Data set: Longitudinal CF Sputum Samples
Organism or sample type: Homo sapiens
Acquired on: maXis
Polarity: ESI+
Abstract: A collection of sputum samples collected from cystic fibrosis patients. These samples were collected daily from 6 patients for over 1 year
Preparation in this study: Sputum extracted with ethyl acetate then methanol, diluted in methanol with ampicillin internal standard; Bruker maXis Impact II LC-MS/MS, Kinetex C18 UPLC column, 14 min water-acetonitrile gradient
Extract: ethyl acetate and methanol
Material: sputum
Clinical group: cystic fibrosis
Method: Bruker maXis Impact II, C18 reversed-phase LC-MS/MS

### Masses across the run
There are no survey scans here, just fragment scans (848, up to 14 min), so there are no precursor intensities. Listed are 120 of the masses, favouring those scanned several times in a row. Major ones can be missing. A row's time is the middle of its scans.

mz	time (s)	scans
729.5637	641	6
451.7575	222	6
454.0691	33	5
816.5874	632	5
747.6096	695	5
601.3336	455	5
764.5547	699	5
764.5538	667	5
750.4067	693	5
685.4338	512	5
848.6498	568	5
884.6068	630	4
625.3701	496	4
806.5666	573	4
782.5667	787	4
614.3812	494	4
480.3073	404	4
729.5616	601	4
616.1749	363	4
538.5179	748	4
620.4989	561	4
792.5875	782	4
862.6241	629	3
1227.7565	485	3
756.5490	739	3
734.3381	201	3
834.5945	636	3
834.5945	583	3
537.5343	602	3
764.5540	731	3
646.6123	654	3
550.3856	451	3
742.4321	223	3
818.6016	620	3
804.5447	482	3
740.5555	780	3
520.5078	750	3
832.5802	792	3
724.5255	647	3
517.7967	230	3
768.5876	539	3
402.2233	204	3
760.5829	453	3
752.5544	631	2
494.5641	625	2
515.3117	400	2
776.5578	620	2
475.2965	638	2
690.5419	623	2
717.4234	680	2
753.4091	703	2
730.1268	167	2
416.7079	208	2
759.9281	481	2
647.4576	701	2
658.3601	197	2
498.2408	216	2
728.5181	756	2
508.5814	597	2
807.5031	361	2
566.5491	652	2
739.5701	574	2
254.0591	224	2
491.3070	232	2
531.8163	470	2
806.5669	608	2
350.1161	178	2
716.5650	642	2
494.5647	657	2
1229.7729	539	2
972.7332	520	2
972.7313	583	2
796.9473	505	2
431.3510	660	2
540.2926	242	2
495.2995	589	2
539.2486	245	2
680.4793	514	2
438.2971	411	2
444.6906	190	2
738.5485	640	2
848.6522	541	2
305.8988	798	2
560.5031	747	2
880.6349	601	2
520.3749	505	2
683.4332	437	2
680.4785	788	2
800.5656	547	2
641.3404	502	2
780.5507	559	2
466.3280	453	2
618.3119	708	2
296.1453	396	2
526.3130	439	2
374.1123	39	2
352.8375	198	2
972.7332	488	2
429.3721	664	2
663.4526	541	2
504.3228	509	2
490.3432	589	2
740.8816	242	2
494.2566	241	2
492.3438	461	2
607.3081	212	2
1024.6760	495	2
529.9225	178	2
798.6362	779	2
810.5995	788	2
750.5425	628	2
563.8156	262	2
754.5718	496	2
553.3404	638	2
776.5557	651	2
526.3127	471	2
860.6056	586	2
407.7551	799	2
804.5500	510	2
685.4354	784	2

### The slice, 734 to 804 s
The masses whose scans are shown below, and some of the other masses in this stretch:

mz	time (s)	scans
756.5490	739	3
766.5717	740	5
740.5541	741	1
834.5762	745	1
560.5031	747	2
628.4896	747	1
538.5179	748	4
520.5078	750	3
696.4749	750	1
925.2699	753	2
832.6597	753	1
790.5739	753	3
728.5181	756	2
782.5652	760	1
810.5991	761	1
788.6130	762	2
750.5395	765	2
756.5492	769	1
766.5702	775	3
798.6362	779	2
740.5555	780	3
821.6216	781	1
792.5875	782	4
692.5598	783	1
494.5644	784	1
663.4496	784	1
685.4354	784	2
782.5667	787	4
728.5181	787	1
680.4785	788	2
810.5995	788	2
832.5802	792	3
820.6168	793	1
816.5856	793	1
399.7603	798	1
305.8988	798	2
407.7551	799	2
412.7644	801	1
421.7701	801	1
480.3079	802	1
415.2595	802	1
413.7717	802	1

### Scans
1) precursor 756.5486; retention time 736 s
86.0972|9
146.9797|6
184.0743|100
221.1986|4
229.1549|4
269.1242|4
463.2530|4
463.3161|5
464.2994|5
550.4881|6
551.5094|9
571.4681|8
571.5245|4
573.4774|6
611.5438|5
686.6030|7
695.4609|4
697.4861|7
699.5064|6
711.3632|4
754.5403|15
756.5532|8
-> Ion C42H79NO8P+, likely [M+H]+ of C42H78NO8P; structure open. (p = 0.75).
Fragment ions:
- 86.0972 = C5H12N+
- 463.3161 = C24H48O6P+
- 571.4681 = C37H63O4+
- 611.5438 = C41H71O3+
- 756.5532 = C42H79NO8P+ precursor

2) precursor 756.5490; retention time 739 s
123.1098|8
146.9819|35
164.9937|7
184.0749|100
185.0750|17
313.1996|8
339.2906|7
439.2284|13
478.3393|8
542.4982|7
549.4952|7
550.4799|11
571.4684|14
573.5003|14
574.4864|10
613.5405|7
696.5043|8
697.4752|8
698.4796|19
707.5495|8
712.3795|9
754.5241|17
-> Likely the lipid PC 34:3 (C42H78NO8P, [M+H]+). (p = 0.75).
Fragment ions:
- 164.9937 = C4H6O5P+
- 313.1996 = C17H29O5+
- 549.4952 = C32H70O4P+
- 550.4799 = C34H64NO4+
- 571.4684 = C37H63O4+
- 697.4752 = C39H70O8P+ loss of C3H9N
- 698.4796 = C38H69NO8P+ loss of C4H10

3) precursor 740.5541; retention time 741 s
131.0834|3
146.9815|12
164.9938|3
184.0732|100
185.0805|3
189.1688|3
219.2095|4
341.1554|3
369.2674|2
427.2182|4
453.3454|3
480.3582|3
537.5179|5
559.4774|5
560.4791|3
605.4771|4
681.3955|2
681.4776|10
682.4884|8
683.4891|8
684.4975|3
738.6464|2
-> Composition C40H80NNaO7P+; not identified further. (p = 0.93). Class: Glycerophospholipids.
Fragment ions:
- 146.9815 = C2H5NaO4P+
- 427.2182 = C20H37NaO6P+
- 681.4776 = C37H71NaO7P+ loss of C3H9N

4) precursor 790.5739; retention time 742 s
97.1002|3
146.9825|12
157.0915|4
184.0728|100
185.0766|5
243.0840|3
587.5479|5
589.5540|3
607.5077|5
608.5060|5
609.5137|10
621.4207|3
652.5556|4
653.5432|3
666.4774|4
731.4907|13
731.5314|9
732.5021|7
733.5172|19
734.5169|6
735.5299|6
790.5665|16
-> A weak lead: PC O-38:7, C46H80NO7P, [M+H]+. (p = 0.58).
Fragment ions:
- 146.9825 = C4H4O4P+
- 587.5479 = C36H76O3P+
- 731.5314 = C44H76O6P+ loss of C2H5NO
- 733.5172 = C43H74O7P+ loss of C3H7N
- 735.5299 = C43H76O7P+ loss of C3H5N
- 790.5665 = C46H81NO7P+ precursor

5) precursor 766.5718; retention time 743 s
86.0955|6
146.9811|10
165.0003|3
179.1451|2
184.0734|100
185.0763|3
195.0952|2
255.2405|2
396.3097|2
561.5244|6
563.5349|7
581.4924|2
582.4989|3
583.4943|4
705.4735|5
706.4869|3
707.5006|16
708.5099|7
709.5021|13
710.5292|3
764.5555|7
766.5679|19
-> Best ion formula, uncertain: C44H81NO7P+. (p = 0.82). Class: Glycerophospholipids.
Fragment ions:
- 86.0955 = C5H12N+
- 561.5244 = C37H69O3+
- 707.5006 = C41H72O7P+ loss of C3H9N
- 766.5679 = C44H81NO7P+ precursor

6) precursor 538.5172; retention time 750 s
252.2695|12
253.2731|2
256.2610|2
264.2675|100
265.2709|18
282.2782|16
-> [M+H]+ of Cer 18:1;O2/16:0, C34H67NO3 (rule-based lipid annotation).
Fragment ions:
- 252.2695 = C17H34N+
- 264.2675 = C18H34N+
- 282.2782 = C18H36NO+

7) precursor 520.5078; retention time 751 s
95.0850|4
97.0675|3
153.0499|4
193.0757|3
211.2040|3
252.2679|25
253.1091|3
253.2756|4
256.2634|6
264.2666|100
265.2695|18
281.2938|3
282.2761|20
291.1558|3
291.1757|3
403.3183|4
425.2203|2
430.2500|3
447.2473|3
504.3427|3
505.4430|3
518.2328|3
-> Appears at about the same time as scan 6, and the two masses fit one molecule, C34H67NO3, as [M+H]+ there and [M+H-H2O]+ here. [M+H-H2O]+ of Cer 18:1;O2/16:0, C34H67NO3 (rule-based lipid annotation). Double-bond positions are not determined.
Fragment ions:
- 252.2679 = C17H34N+
- 256.2634 = C16H34NO+
- 264.2666 = C18H34N+
- 282.2761 = C18H36NO+

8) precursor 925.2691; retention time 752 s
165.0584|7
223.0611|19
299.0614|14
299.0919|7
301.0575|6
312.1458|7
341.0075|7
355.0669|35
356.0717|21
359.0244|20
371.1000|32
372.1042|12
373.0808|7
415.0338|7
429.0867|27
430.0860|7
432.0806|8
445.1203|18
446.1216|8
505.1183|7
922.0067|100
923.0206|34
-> Likely siloxane background ion. A better scan would help confirm this. (p = 0.93)

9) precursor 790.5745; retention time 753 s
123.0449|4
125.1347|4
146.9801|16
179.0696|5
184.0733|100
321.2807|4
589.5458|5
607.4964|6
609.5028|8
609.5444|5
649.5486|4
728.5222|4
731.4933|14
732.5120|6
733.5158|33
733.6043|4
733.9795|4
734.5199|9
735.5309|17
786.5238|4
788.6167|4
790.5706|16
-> A weak lead: PC O-38:6;O, C46H82NO8P, [M+H-H2O]+. (p = 0.64).
Fragment ions:
- 179.0696 = C10H11O3+
- 731.4933 = C43H72O7P+ loss of C3H9N
- 733.5158 = C43H74O7P+ loss of C3H7N
- 735.5309 = C43H76O7P+ loss of C3H5N
- 790.5706 = C46H81NO7P+ precursor

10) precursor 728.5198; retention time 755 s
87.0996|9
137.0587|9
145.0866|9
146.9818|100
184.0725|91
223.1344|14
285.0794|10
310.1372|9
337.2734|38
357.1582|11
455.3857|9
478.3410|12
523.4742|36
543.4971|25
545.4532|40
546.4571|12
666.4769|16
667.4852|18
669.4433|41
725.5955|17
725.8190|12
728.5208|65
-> Best ion formula, uncertain: C40H75NO8P+. (p = 0.58).
Fragment ions:
- 137.0587 = C8H9O2+
- 145.0866 = C7H13O3+
- 337.2734 = C21H37O3+
- 357.1582 = C21H26O3P+
- 455.3857 = C31H51O2+
- 478.3410 = C28H49NO3P+
- 543.4971 = C33H67O5+ loss of C7H8NO3P
- 545.4532 = C35H61O4+ loss of C5H14NO4P
- 669.4433 = C37H66O8P+ loss of C3H9N
- 728.5208 = C40H75NO8P+ precursor

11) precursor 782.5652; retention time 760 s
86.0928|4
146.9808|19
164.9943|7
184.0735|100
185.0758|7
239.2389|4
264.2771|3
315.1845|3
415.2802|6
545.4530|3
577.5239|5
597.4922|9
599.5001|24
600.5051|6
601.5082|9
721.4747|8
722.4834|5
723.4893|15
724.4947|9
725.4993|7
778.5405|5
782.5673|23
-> Composition C42H82NNaO8P+; not identified further. (p = 0.97). Class: Glycerophospholipids.
Fragment ions:
- 146.9808 = C2H5NaO4P+
- 723.4893 = C39H73NaO8P+ loss of C3H9N
- 782.5673 = C42H82NNaO8P+ precursor

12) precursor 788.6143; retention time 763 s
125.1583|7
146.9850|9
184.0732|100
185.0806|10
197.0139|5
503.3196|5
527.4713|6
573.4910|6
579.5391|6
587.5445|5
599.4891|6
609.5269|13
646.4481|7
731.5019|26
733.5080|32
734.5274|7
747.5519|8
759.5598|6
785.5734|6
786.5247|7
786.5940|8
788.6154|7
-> Likely the lipid PC 36:1 (C44H86NO8P, [M+H]+). (p = 0.75).
Fragment ions:
- 146.9850 = C4H4O4P+
- 185.0806 = C9H13O4+
- 609.5269 = C41H69O3+
- 646.4481 = C34H65NO8P+ loss of C10H22
- 788.6154 = C44H87NO8P+ precursor

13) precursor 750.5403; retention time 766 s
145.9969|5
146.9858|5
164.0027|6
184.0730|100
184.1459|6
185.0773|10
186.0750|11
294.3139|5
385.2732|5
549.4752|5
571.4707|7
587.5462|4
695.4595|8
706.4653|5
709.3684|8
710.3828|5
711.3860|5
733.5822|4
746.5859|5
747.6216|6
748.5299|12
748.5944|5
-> Best ion formula, uncertain: C43H77NO7P+.
Fragment ions:
- 294.3139 = C20H40N+
- 571.4707 = C37H63O4+ loss of C6H14NO3P

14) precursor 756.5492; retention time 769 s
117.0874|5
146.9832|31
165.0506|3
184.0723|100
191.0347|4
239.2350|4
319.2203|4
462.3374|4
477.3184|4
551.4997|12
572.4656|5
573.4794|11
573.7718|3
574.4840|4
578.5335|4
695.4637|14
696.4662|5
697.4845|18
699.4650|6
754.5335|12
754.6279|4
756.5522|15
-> Ion C42H79NO8P+, likely [M+H]+ of C42H78NO8P; structure open. (p = 0.82). Class: Glycerophospholipids.
Fragment ions:
- 146.9832 = C4H4O4P+
- 191.0347 = C10H7O4+
- 239.2350 = C16H31O+
- 551.4997 = C35H67O4+
- 572.4656 = C36H62NO4+
- 697.4845 = C39H70O8P+ loss of C3H9N
- 756.5522 = C42H79NO8P+ precursor

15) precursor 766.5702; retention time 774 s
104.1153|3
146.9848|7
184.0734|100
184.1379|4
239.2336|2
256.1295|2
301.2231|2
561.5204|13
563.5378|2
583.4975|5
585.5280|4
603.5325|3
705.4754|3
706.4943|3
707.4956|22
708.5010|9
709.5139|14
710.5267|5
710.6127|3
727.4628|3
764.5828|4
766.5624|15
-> Best ion formula, uncertain: C44H81NO7P+. (p = 0.89). Class: Glycerophospholipids.
Fragment ions:
- 146.9848 = C4H4O4P+
- 561.5204 = C37H69O3+
- 585.5280 = C39H69O3+ loss of C5H12NO4P
- 707.4956 = C41H72O7P+ loss of C3H9N
- 709.5139 = C41H74O7P+ loss of C3H7N

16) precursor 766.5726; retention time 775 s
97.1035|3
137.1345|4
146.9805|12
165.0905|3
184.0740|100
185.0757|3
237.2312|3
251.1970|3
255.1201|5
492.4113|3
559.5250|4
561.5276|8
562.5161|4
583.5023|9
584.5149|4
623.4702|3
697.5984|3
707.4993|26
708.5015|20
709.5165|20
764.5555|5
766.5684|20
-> Best ion formula, uncertain: C44H81NO7P+. (p = 0.82). Class: Glycerophospholipids.
Fragment ions:
- 562.5161 = C36H68NO3+
- 707.4993 = C41H72O7P+ loss of C3H9N
- 709.5165 = C41H74O7P+ loss of C3H7N
- 766.5684 = C44H81NO7P+ precursor

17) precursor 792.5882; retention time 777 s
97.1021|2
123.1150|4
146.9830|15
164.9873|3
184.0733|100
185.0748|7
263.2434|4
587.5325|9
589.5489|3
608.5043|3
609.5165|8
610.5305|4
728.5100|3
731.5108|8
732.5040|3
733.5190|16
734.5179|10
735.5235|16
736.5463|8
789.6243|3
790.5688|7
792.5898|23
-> A weak lead: PC O-38:6, C46H82NO7P, [M+H]+. A better scan would help confirm this. (p = 0.58).
Fragment ions:
- 123.1150 = C9H15+
- 146.9830 = C4H4O4P+
- 733.5190 = C43H74O7P+ loss of C3H9N
- 735.5235 = C43H76O7P+ loss of C3H7N
- 792.5898 = C46H83NO7P+ precursor

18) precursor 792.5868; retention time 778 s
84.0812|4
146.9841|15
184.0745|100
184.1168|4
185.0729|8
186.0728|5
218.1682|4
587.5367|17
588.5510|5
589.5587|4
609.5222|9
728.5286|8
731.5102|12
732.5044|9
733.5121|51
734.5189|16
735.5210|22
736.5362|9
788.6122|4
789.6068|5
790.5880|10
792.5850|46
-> Best ion formula, uncertain: C46H83NO7P+. This spectrum alone may not be enough to confirm it. (p = 0.63).
Fragment ions:
- 146.9841 = C4H4O4P+
- 587.5367 = C39H71O3+
- 589.5587 = C39H73O3+
- 733.5121 = C43H74O7P+ loss of C3H9N
- 792.5850 = C46H83NO7P+ precursor

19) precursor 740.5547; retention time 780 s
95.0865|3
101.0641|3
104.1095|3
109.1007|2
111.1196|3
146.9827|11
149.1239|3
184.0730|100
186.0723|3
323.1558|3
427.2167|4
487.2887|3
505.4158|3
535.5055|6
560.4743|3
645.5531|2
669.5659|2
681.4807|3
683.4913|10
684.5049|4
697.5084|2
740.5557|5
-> Composition C40H80NNaO7P+; not identified further. (p = 0.93). Class: Glycerophospholipids.
Fragment ions:
- 683.4913 = C37H73NaO7P+ loss of C3H7N
- 740.5557 = C40H80NNaO7P+ precursor

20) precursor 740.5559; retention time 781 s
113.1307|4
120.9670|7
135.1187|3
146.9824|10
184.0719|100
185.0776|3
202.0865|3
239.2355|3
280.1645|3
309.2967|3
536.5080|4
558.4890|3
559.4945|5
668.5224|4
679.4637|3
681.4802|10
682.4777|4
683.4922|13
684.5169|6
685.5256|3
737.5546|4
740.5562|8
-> Likely the lipid PC O-34:4 (C42H78NO7P, [M+H]+). (p = 0.75).
Fragment ions:
- 120.9670 = C2H2O4P+
- 146.9824 = C4H4O4P+
- 681.4802 = C39H70O7P+ loss of C3H9N

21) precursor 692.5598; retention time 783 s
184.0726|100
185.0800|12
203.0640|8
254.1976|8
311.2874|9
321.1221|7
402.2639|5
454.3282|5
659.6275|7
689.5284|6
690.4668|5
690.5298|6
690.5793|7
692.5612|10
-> ether phosphatidylcholine; PC O-30:0; C38H78NO7P; [M+H]+. Only the total of carbons and double bonds is known.
Fragment ions:
- 185.0800 = C9H13O4+
- 402.2639 = C17H41NO7P+
- 454.3282 = C22H49NO6P+
- 692.5612 = C38H79NO7P+ precursor

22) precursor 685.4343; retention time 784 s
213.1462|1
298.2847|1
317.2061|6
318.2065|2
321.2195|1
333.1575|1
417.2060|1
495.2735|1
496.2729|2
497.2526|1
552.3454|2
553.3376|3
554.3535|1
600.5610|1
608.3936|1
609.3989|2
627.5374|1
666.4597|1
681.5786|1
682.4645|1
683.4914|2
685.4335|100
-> Best ion formula, uncertain: C42H63NaO4P+. This ion alone may not settle the call.

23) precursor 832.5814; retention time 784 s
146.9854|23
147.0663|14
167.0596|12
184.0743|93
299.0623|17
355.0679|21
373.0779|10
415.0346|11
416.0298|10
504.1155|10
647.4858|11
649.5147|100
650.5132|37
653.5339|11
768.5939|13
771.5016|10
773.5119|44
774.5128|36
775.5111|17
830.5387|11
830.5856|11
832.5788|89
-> Best ion formula, uncertain: C46H84NNaO8P+. (p = 0.75). Class: Glycerophospholipids.
Fragment ions:
- 147.0663 = C6H11O4+
- 773.5119 = C43H75NaO8P+ loss of C3H9N
- 832.5788 = C46H84NNaO8P+ precursor

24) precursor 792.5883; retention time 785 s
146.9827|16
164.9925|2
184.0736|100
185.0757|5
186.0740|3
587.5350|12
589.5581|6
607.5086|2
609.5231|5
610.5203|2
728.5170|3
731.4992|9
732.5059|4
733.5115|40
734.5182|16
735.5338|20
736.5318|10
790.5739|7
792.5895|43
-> Best ion formula, uncertain: C46H83NO7P+. This ion alone may not settle the call. (p = 0.64).
Fragment ions:
- 146.9827 = C4H4O4P+
- 589.5581 = C39H73O3+
- 733.5115 = C43H74O7P+ loss of C3H9N
- 735.5338 = C43H76O7P+ loss of C3H7N
- 736.5318 = C42H75NO7P+ loss of C4H8
- 792.5895 = C46H83NO7P+ precursor

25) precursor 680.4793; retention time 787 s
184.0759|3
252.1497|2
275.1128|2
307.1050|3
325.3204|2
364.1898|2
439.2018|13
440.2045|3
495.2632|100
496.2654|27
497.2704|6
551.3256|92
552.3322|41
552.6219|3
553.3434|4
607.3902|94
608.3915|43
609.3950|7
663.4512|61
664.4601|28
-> Likely Tris(2,4-di-tert-butylphenyl)phosphate, CC(C)(C)c1ccc(OP(=O)(Oc2ccc(C(C)(C)C)cc2C(C)(C)C)Oc2ccc(C(C)(C)C)cc2C(C)(C)C)c(C(C)(C)C)c1 or a close isomer (C42H63O4P, [M+NH4]+). (p = 0.86). Class: Organic phosphoric acids and derivatives.
Fragment ions:
- 439.2018 = C26H32O4P+
- 495.2632 = C30H40O4P+ loss of C12H27N
- 551.3256 = C34H48O4P+ loss of C8H19N
- 553.3434 = C34H50O4P+ loss of C8H17N
- 607.3902 = C38H56O4P+ loss of C4H11N
- 663.4512 = C42H64O4P+ loss of NH3
Possible structures for C42H63O4P [M+NH4]+ (probability):
- Tris(2,4-di-tert-butylphenyl)phosphate, CC(C)(C)c1ccc(OP(=O)(Oc2ccc(C(C)(C)C)cc2C(C)(C)C)Oc2ccc(C(C)(C)C)cc2C(C)(C)C)c(C(C)(C)C)c1 40%
- none of these 60%

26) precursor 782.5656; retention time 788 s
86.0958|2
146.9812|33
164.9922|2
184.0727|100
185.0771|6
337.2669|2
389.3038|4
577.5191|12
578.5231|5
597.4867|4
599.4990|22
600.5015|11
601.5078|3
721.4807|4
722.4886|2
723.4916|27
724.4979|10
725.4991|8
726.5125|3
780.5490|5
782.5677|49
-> [M+Na]+ of C42H82NO8P. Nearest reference: PC 34:1; the fit is partial. Belongs to phosphatidylcholine.
Fragment ions:
- 146.9812 = C2H5NaO4P+
- 723.4916 = C39H73NaO8P+ loss of C3H9N
- 782.5677 = C42H82NNaO8P+ precursor

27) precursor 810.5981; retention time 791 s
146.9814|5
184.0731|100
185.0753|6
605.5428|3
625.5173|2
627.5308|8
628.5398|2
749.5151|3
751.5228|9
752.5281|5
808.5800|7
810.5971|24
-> Composition C44H86NNaO8P+; not identified further. (p = 0.95). Class: Glycerophospholipids.
Fragment ions:
- 146.9814 = C2H5NaO4P+
- 751.5228 = C41H77NaO8P+ loss of C3H9N
- 810.5971 = C44H86NNaO8P+ precursor

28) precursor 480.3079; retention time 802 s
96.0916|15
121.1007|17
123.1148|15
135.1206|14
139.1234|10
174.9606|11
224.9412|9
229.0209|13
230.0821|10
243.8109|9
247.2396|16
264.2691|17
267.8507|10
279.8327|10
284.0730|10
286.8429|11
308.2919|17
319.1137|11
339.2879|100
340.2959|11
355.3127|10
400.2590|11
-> Level 3: LPE 18:1 | C23H46NO7P | [M+H]+. The chain is known only by its carbons and double bonds.
Fragment ions:
- 121.1007 = C9H13+
- 247.2396 = C18H31+
- 264.2691 = C18H34N+
- 308.2919 = C20H38NO+ loss of C3H9O6P
- 339.2879 = C21H39O3+ loss of C2H8NO4P
- 400.2590 = C21H39NO4P+

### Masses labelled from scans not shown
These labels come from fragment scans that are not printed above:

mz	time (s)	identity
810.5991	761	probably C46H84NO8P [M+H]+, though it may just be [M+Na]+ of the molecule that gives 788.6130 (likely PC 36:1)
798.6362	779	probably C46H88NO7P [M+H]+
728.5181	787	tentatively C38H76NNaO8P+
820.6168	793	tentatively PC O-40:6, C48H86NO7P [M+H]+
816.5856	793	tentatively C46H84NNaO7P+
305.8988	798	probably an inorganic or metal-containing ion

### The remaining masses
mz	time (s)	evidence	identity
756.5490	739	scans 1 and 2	likely PC 34:3, C42H78NO8P [M+H]+
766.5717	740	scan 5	tentatively C44H81NO7P+
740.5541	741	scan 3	C40H80NNaO7P+
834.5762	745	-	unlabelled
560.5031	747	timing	probably [M+Na]+ of the molecule that gives 538.5179 (Cer 18:1;O2/16:0)
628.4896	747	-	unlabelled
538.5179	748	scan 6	Cer 18:1;O2/16:0, C34H67NO3 [M+H]+
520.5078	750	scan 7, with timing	probably [M+H-H2O]+ of the molecule that gives 538.5179 (Cer 18:1;O2/16:0)
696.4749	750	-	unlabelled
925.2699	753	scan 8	probably a siloxane background ion
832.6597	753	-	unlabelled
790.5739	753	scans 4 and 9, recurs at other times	tentatively PC O-38:7, C46H80NO7P [M+H]+ (perhaps background, or a peak's tail)
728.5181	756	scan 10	tentatively C40H75NO8P+
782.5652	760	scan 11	C42H82NNaO8P+
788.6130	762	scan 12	likely PC 36:1, C44H86NO8P [M+H]+
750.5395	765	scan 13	tentatively C43H77NO7P+
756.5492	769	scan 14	probably C42H78NO8P [M+H]+
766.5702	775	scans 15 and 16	tentatively C44H81NO7P+
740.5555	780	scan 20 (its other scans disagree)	likely PC O-34:4, C42H78NO7P [M+H]+
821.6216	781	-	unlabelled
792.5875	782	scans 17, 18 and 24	tentatively PC O-38:6, C46H82NO7P [M+H]+
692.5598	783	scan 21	PC O-30:0, C38H78NO7P [M+H]+
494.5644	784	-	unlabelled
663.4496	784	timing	probably [M+H]+ of the molecule that gives 680.4785 (likely Tris(2,4-di-tert-butylphenyl)phosphate or an isomer), usually a lab contaminant
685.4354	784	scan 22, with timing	probably [M+Na]+ of the molecule that gives 680.4785 (likely Tris(2,4-di-tert-butylphenyl)phosphate or an isomer), usually a lab contaminant
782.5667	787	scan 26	tentatively PC 34:1 or an isomer, C42H82NO8P [M+Na]+
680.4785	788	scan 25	likely Tris(2,4-di-tert-butylphenyl)phosphate or an isomer, C42H63O4P [M+NH4]+, usually a lab contaminant
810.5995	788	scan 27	C44H86NNaO8P+
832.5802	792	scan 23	tentatively C46H84NNaO8P+
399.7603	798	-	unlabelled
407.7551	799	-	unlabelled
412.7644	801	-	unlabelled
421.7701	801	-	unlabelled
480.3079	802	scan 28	LPE 18:1, C23H46NO7P [M+H]+
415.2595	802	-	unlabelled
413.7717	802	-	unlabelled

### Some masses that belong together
- At 748 s, 3 masses probably come from one molecule, Cer 18:1;O2/16:0 (C34H67NO3): 538.5179 [M+H]+, 560.5031 [M+Na]+ and 520.5078 [M+H-H2O]+.
- At 788 s, 3 masses probably come from one molecule, likely Tris(2,4-di-tert-butylphenyl)phosphate or an isomer (C42H63O4P), usually a lab contaminant: 680.4785 [M+NH4]+, 663.4496 [M+H]+ and 685.4354 [M+Na]+.